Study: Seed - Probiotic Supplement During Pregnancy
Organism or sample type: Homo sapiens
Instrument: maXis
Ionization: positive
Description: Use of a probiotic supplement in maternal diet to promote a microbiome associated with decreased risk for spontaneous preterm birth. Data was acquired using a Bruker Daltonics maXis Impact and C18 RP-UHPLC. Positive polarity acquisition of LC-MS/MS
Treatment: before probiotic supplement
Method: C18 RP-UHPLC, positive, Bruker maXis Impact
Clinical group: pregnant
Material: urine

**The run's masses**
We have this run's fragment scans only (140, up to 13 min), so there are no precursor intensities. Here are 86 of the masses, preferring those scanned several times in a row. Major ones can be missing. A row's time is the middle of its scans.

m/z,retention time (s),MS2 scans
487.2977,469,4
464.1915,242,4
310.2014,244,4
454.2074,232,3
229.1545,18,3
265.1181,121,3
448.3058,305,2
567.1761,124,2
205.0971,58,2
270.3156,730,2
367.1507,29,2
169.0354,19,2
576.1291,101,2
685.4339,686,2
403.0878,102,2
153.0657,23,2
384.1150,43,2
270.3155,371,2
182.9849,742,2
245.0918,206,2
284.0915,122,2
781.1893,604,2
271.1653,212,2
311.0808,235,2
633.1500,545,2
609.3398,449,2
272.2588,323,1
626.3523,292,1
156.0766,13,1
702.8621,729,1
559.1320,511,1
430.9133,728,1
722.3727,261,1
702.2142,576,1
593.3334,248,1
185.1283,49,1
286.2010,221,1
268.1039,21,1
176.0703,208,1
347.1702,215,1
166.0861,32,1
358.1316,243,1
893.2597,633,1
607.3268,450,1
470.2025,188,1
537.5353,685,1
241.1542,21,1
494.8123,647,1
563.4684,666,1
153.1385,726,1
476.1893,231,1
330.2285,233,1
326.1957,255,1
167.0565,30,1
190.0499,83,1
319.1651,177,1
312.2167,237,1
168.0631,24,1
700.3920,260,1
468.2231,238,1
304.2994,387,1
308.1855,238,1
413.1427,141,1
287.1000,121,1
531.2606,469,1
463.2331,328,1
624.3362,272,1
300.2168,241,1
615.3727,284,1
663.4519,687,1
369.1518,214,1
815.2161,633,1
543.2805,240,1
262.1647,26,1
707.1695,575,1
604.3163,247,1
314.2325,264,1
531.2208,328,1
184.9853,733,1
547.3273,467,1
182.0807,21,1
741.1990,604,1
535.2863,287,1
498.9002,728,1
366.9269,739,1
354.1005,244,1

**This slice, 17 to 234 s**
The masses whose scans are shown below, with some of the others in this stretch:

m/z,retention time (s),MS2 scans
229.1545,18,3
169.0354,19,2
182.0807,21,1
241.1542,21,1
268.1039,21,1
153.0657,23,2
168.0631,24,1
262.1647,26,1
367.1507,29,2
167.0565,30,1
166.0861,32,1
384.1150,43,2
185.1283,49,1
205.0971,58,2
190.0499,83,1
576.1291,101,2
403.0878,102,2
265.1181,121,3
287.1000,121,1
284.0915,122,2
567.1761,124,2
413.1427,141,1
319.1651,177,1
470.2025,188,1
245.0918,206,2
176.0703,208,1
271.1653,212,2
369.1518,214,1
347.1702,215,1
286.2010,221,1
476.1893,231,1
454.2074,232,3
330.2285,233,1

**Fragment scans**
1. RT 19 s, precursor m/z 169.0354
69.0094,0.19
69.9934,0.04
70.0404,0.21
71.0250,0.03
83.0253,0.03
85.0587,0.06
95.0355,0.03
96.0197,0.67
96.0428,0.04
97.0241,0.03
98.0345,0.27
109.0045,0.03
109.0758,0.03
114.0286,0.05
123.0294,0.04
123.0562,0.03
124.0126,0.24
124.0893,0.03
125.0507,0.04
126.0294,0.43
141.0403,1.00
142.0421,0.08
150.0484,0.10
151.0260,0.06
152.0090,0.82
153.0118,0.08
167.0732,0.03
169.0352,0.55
[M+H]+ of Uric acid (C5H4N4O3); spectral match. O=c1[nH]c(=O)c2[nH]c(=O)[nH]c2[nH]1 Isomers are not excluded.
Fragment ions: m/z 169.0352 precursor; m/z 141.0403 C4H5N4O2+; m/z 126.0294 C4H4N3O2+; m/z 123.0294 C4H3N4O+; m/z 98.0345 C3H4N3O+; m/z 96.0197 C3H2N3O+

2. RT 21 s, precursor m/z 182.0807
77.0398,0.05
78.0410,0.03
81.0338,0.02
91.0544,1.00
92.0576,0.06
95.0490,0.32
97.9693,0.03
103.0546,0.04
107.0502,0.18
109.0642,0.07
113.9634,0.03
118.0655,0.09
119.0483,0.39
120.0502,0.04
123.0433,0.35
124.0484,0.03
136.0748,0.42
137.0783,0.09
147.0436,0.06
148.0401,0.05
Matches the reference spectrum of Tyrosine. Formula C9H11NO3, ion [M+H]+, structure NC(Cc1ccc(O)cc1)C(=O)O. Could also be 3-Hydroxyphenylalanine (NC(Cc1cccc(O)c1)C(=O)O).
Fragment ions: m/z 147.0436 C9H7O2+; m/z 136.0748 C8H10NO+; m/z 123.0433 C7H7O2+; m/z 119.0483 C8H7O+; m/z 109.0642 C7H9O+; m/z 95.0490 C6H7O+; m/z 91.0544 C7H7+

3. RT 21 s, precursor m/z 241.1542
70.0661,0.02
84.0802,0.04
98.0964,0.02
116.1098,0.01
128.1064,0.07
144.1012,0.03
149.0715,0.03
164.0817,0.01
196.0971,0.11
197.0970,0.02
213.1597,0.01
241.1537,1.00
Ion formula C12H21N2O3+; adduct and structure open. (p = 0.95).
Fragment ions: m/z 241.1537 precursor; m/z 213.1597 C11H21N2O2+; m/z 196.0971 C10H14NO3+; m/z 144.1012 C7H14NO2+; m/z 128.1064 C7H14NO+; m/z 98.0964 C6H12N+; m/z 84.0802 C5H10N+

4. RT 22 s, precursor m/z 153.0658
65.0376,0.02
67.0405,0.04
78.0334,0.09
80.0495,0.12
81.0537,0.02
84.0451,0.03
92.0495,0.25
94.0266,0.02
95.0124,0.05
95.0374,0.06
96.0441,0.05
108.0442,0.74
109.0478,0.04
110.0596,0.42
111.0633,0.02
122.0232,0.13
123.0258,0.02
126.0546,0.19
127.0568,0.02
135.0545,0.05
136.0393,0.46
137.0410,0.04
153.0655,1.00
N1-Methyl-2-pyridone-5-carboxamide, Cn1cc(C(N)=O)ccc1=O; C7H8N2O2, [M+H]+. No standard was run. (p = 0.97).
Candidates for C7H8N2O2 [M+H]+, with the chance of each: N1-Methyl-2-pyridone-5-carboxamide, Cn1cc(C(N)=O)ccc1=O, p=97%; not listed, p=3%
Fragment ions: m/z 153.0655 precursor; m/z 136.0393 C7H6NO2+; m/z 135.0545 C7H7N2O+; m/z 126.0546 C6H8NO2+; m/z 122.0232 C6H4NO2+; m/z 110.0596 C6H8NO+; m/z 108.0442 C6H6NO+; m/z 96.0441 C5H6NO+; m/z 95.0124 C5H3O2+; m/z 92.0495 C6H6N+; m/z 84.0451 C4H6NO+; m/z 80.0495 C5H6N+; m/z 78.0334 C5H4N+

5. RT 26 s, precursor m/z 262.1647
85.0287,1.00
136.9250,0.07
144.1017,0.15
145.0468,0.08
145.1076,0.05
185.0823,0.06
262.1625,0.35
[M+H]+ of CAR 5:0;O, C12H23NO5 (rule-based lipid annotation).
Fragment ions: m/z 262.1625 precursor; m/z 144.1017 C7H14NO2+; m/z 85.0287 C4H5O2+

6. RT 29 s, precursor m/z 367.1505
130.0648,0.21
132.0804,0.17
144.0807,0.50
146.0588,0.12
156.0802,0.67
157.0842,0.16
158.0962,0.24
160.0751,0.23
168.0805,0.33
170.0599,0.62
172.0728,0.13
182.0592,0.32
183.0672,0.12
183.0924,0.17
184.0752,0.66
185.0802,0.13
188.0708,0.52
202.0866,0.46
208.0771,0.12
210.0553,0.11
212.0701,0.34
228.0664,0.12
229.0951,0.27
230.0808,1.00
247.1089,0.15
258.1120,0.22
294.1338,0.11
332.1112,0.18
C17H22N2O7, [M+H]+: 1-beta-D-Glucopyranosyl-L-tryptophan or an isomer (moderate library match). C(=O)(O)C(N)Cc1cn(C2OC(CO)C(O)C(O)C2O)c2ccccc12.
Fragment ions: m/z 332.1112 C17H18NO6+; m/z 258.1120 C15H16NO3+; m/z 230.0808 C13H12NO3+; m/z 229.0951 C10H15NO5+•; m/z 202.0866 C12H12NO2+; m/z 188.0708 C11H10NO2+; m/z 184.0752 C12H10NO+; m/z 183.0924 C12H11N2+; m/z 182.0592 C12H8NO+; m/z 170.0599 C11H8NO+; m/z 168.0805 C12H10N+; m/z 160.0751 C10H10NO+; m/z 158.0962 C11H12N+; m/z 156.0802 C11H10N+; m/z 144.0807 C10H10N+; m/z 132.0804 C9H10N+; m/z 130.0648 C9H8N+

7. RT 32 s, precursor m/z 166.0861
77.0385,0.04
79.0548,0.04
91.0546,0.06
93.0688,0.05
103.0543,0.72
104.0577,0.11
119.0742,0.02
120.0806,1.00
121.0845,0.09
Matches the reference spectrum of Phenylalanine. Formula C9H11NO2, ion [M+H]+, structure NC(Cc1ccccc1)C(=O)O. Regioisomers cannot be ruled out by MS2.
Fragment ions: m/z 120.0806 C8H10N+ phenylalanine immonium; m/z 103.0543 C8H7+; m/z 91.0546 C7H7+ benzyl/tropylium; m/z 79.0548 C6H7+ (*c1ccccc1)

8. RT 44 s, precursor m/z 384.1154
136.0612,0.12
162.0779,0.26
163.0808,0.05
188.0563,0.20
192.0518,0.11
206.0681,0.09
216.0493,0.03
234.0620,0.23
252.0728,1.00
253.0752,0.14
C14H17N5O8, seen as [M+H]+. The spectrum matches S-N6-succinyladenosine, O=C(O)CC(Nc1ncnc2c1ncn2C1OC(CO)C(O)C1O)C(=O)O (MSI level 2).
Fragment ions: m/z 252.0728 C9H10N5O4+ (*n1cnc2c(NC(CC(=O)O)C(=O)O)ncnc21); m/z 234.0620 C9H8N5O3+; m/z 216.0493 C8H10NO6+; m/z 192.0518 C7H6N5O2+; m/z 188.0563 C8H6N5O+; m/z 162.0779 C7H8N5+

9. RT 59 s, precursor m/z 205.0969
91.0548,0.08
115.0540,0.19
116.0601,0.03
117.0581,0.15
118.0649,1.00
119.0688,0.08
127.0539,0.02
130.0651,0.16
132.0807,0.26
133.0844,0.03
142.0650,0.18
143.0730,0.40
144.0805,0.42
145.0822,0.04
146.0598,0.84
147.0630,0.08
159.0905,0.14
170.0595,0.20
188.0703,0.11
Putatively Tryptophan (C11H12N2O2, [M+H]+): NC(Cc1c[nH]c2ccccc12)C(=O)O Isomers are not excluded.
Fragment ions: m/z 188.0703 C11H10NO2+; m/z 170.0595 C11H8NO+; m/z 146.0598 C9H8NO+; m/z 144.0805 C10H10N+; m/z 143.0730 C10H9N+•; m/z 142.0650 C10H8N+; m/z 132.0807 C9H10N+ (*Cc1c[nH]c2ccccc12); m/z 130.0651 C9H8N+ indolylmethyl (quinolinium); m/z 127.0539 C10H7+; m/z 118.0649 C8H8N+ (*c1c[nH]c2ccccc12); m/z 117.0581 C8H7N+•; m/z 115.0540 C9H7+; m/z 91.0548 C7H7+

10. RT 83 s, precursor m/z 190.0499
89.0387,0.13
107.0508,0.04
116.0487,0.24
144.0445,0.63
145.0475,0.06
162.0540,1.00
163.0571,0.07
Kynurenic acid, C10H7NO3, [M+H]+, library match (level 2). SMILES O=C(O)c1cc(=O)c2ccccc2[nH]1 Alternative with the same formula: 1-oxo-1,2-dihydroisoquinoline-3-carboxylic acid (O=C(O)c1cc2ccccc2c(=O)[nH]1).
Fragment ions: m/z 162.0540 C9H8NO2+; m/z 144.0445 C9H6NO+; m/z 116.0487 C8H6N+; m/z 89.0387 C7H5+

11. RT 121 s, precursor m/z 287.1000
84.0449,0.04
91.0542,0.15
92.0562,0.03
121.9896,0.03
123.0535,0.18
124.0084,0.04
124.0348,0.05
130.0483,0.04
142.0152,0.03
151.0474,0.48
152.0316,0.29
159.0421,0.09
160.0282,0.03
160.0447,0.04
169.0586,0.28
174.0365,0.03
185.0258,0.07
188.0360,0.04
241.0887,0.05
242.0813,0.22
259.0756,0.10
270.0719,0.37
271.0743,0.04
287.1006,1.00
Phenylacetylglutamine, NC(=O)CCC(NC(=O)Cc1ccccc1)C(=O)O; C13H16N2O4, [M+Na]+. No standard was run. (p = 0.95).
Candidates for C13H16N2O4 [M+Na]+, with the chance of each: Phenylacetylglutamine, NC(=O)CCC(NC(=O)Cc1ccccc1)C(=O)O, p=95%; not listed, p=5%
Fragment ions: m/z 287.1006 precursor; m/z 169.0586 C5H10N2NaO3+; m/z 159.0421 C8H8NaO2+; m/z 152.0316 C5H7NNaO3+; m/z 151.0474 C5H8N2NaO2+; m/z 130.0483 C3H9NNaO3+; m/z 123.0535 C4H8N2NaO+; m/z 91.0542 C7H7+ benzyl/tropylium; m/z 84.0449 C4H6NO+

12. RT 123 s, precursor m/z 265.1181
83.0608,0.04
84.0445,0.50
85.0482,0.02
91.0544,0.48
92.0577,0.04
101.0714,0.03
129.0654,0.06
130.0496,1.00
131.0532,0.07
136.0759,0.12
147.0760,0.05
Elutes with scan 11, and together they fit one molecule, C13H16N2O4, as [M+Na]+ there and [M+H]+ here. C13H16N2O4, seen as [M+H]+. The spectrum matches Phenylacetylglutamine, NC(=O)CCC(NC(=O)Cc1ccccc1)C(=O)O (MSI level 2). Isomers are not excluded.
Fragment ions: m/z 147.0760 C5H11N2O3+ (*NC(CCC(N)=O)C(=O)O); m/z 136.0759 C8H10NO+ (*NC(=O)Cc1ccccc1); m/z 130.0496 C5H8NO3+ (*C(CCC(N)=O)C(=O)O); m/z 129.0654 C5H9N2O2+; m/z 101.0714 C4H9N2O+; m/z 91.0544 C7H7+ benzyl/tropylium; m/z 84.0445 C4H6NO+; m/z 83.0608 C4H7N2+

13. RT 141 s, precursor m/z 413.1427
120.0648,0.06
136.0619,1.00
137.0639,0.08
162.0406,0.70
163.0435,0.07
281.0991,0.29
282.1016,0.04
C15H20N6O8, seen as [M+H]+. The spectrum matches N6-Threonylcarbamoyladenosine, CC(O)C(NC(=O)Nc1ncnc2c1ncn2C1OC(CO)C(O)C1O)C(=O)O (MSI level 2).
Fragment ions: m/z 281.0991 C10H13N6O4+ (*n1cnc2c(NC(=O)NC(C(=O)O)C(C)O)ncnc21); m/z 162.0406 C6H4N5O+; m/z 136.0619 C5H6N5+ protonated adenine; m/z 120.0648 C4H10NO3+ (*NC(C(=O)O)C(C)O)

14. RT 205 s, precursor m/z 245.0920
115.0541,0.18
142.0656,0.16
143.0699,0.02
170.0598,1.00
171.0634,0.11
Ion C13H13N2O3+, likely [M+H]+ of C13H12N2O3; structure open. (p = 1.00).
Fragment ions: m/z 170.0598 C11H8NO+; m/z 142.0656 C10H8N+; m/z 115.0541 C9H7+

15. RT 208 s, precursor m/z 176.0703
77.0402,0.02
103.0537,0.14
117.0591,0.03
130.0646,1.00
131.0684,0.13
Ion C10H10NO2+, likely [M+H]+ of C10H9NO2; structure open. (p = 1.00).
Candidates for C10H9NO2 [M+H]+, with the chance of each: Indole-3-acetic acid, O=C(O)Cc1c[nH]c2ccccc12, p=35%; not listed, p=65%
Fragment ions: m/z 130.0646 C9H8N+; m/z 103.0537 C8H7+

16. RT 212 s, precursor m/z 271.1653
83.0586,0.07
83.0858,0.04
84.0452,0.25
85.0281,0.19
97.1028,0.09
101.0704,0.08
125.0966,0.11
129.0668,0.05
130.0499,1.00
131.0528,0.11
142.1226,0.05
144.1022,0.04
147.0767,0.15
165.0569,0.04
Ion C13H23N2O4+, likely [M+H]+ of C13H22N2O4; structure open. (p = 0.93).
Fragment ions: m/z 147.0767 C5H11N2O3+; m/z 144.1022 C7H14NO2+; m/z 142.1226 C8H16NO+; m/z 130.0499 C5H8NO3+; m/z 125.0966 C8H13O+; m/z 101.0704 C4H9N2O+; m/z 85.0281 C4H5O2+; m/z 84.0452 C4H6NO+; m/z 83.0858 C6H11+

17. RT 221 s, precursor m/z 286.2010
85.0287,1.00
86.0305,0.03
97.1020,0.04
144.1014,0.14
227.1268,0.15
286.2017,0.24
Ion formula C15H28NO4+; adduct and structure open. (p = 1.00).
Fragment ions: m/z 286.2017 precursor; m/z 227.1268 C12H19O4+; m/z 144.1014 C7H14NO2+; m/z 85.0287 C4H5O2+

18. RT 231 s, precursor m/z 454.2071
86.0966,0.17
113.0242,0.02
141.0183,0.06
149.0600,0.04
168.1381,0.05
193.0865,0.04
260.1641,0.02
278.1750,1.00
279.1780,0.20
Ion C22H32NO9+, likely [M+H]+ of C22H31NO9; structure open. (p = 0.99).
Candidates for C22H31NO9 [M+H]+, with the chance of each: O=C(O)C1OC(Oc2cc(CCCCC(=O)N3CCCCC3)ccc2O)C(O)C(O)C1O (in silico), p=12%; O=C(O)C1OC(Oc2ccc(CCCCC(=O)N3CCCCC3)cc2O)C(O)C(O)C1O (in silico), p=10%; not listed, p=78%
Fragment ions: m/z 278.1750 C16H24NO3+; m/z 193.0865 C11H13O3+; m/z 168.1381 C10H18NO+; m/z 149.0600 C9H9O2+; m/z 141.0183 C6H5O4+; m/z 86.0966 C5H12N+

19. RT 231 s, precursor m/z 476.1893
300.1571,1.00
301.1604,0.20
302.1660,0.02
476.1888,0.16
Appears at about the same time as scan 18, and the two masses fit one molecule, C22H31NO9, as [M+H]+ there and [M+Na]+ here. The ion is then C22H31NNaO9+.
Fragment ions: m/z 476.1888 precursor; m/z 300.1571 C16H23NNaO3+

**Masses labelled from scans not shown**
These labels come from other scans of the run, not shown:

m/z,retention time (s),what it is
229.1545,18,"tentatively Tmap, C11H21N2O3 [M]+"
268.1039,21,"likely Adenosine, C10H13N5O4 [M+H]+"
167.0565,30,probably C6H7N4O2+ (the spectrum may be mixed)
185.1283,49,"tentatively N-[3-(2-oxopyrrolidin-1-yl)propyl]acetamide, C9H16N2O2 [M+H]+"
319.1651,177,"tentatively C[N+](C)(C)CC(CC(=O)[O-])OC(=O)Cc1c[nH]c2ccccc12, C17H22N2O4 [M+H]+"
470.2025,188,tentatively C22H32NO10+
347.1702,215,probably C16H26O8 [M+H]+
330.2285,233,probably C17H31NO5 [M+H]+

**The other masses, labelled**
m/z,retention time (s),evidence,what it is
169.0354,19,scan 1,"putatively Uric acid, C5H4N4O3 [M+H]+"
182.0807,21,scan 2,"putatively Tyrosine or an isomer, C9H11NO3 [M+H]+"
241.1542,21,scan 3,C12H21N2O3+
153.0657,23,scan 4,"N1-Methyl-2-pyridone-5-carboxamide, C7H8N2O2 [M+H]+"
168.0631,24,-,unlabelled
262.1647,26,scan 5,"CAR 5:0;O, C12H23NO5 [M+H]+"
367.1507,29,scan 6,"tentatively 1-beta-D-Glucopyranosyl-L-tryptophan or an isomer, C17H22N2O7 [M+H]+"
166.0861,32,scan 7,"putatively Phenylalanine, C9H11NO2 [M+H]+"
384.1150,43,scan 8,"putatively S-N6-succinyladenosine, C14H17N5O8 [M+H]+"
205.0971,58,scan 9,"putatively Tryptophan, C11H12N2O2 [M+H]+"
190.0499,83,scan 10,"putatively Kynurenic acid or an isomer, C10H7NO3 [M+H]+"
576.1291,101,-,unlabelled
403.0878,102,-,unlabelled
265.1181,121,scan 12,"putatively Phenylacetylglutamine, C13H16N2O4 [M+H]+"
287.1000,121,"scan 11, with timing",probably [M+Na]+ of the molecule that gives 265.1181 (putatively Phenylacetylglutamine)
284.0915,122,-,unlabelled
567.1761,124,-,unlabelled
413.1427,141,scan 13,"putatively N6-Threonylcarbamoyladenosine, C15H20N6O8 [M+H]+"
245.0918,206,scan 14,probably C13H12N2O3 [M+H]+
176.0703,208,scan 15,probably C10H9NO2 [M+H]+
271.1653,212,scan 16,probably C13H22N2O4 [M+H]+
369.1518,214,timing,probably [M+Na]+ of the molecule that gives 347.1702 (C16H26O8)
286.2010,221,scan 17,C15H28NO4+
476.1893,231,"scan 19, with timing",probably [M+Na]+ of the molecule that gives 454.2074 (C22H31NO9)
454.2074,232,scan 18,probably C22H31NO9 [M+H]+

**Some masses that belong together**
- At 121 s, 2 masses probably come from one molecule, putatively Phenylacetylglutamine (C13H16N2O4): 265.1181 [M+H]+ and 287.1000 [M+Na]+.
- At 215 s, 2 masses probably come from one molecule, C16H26O8: 347.1702 [M+H]+ and 369.1518 [M+Na]+.
- At 232 s, 2 masses probably come from one molecule, C22H31NO9: 454.2074 [M+H]+ and 476.1893 [M+Na]+.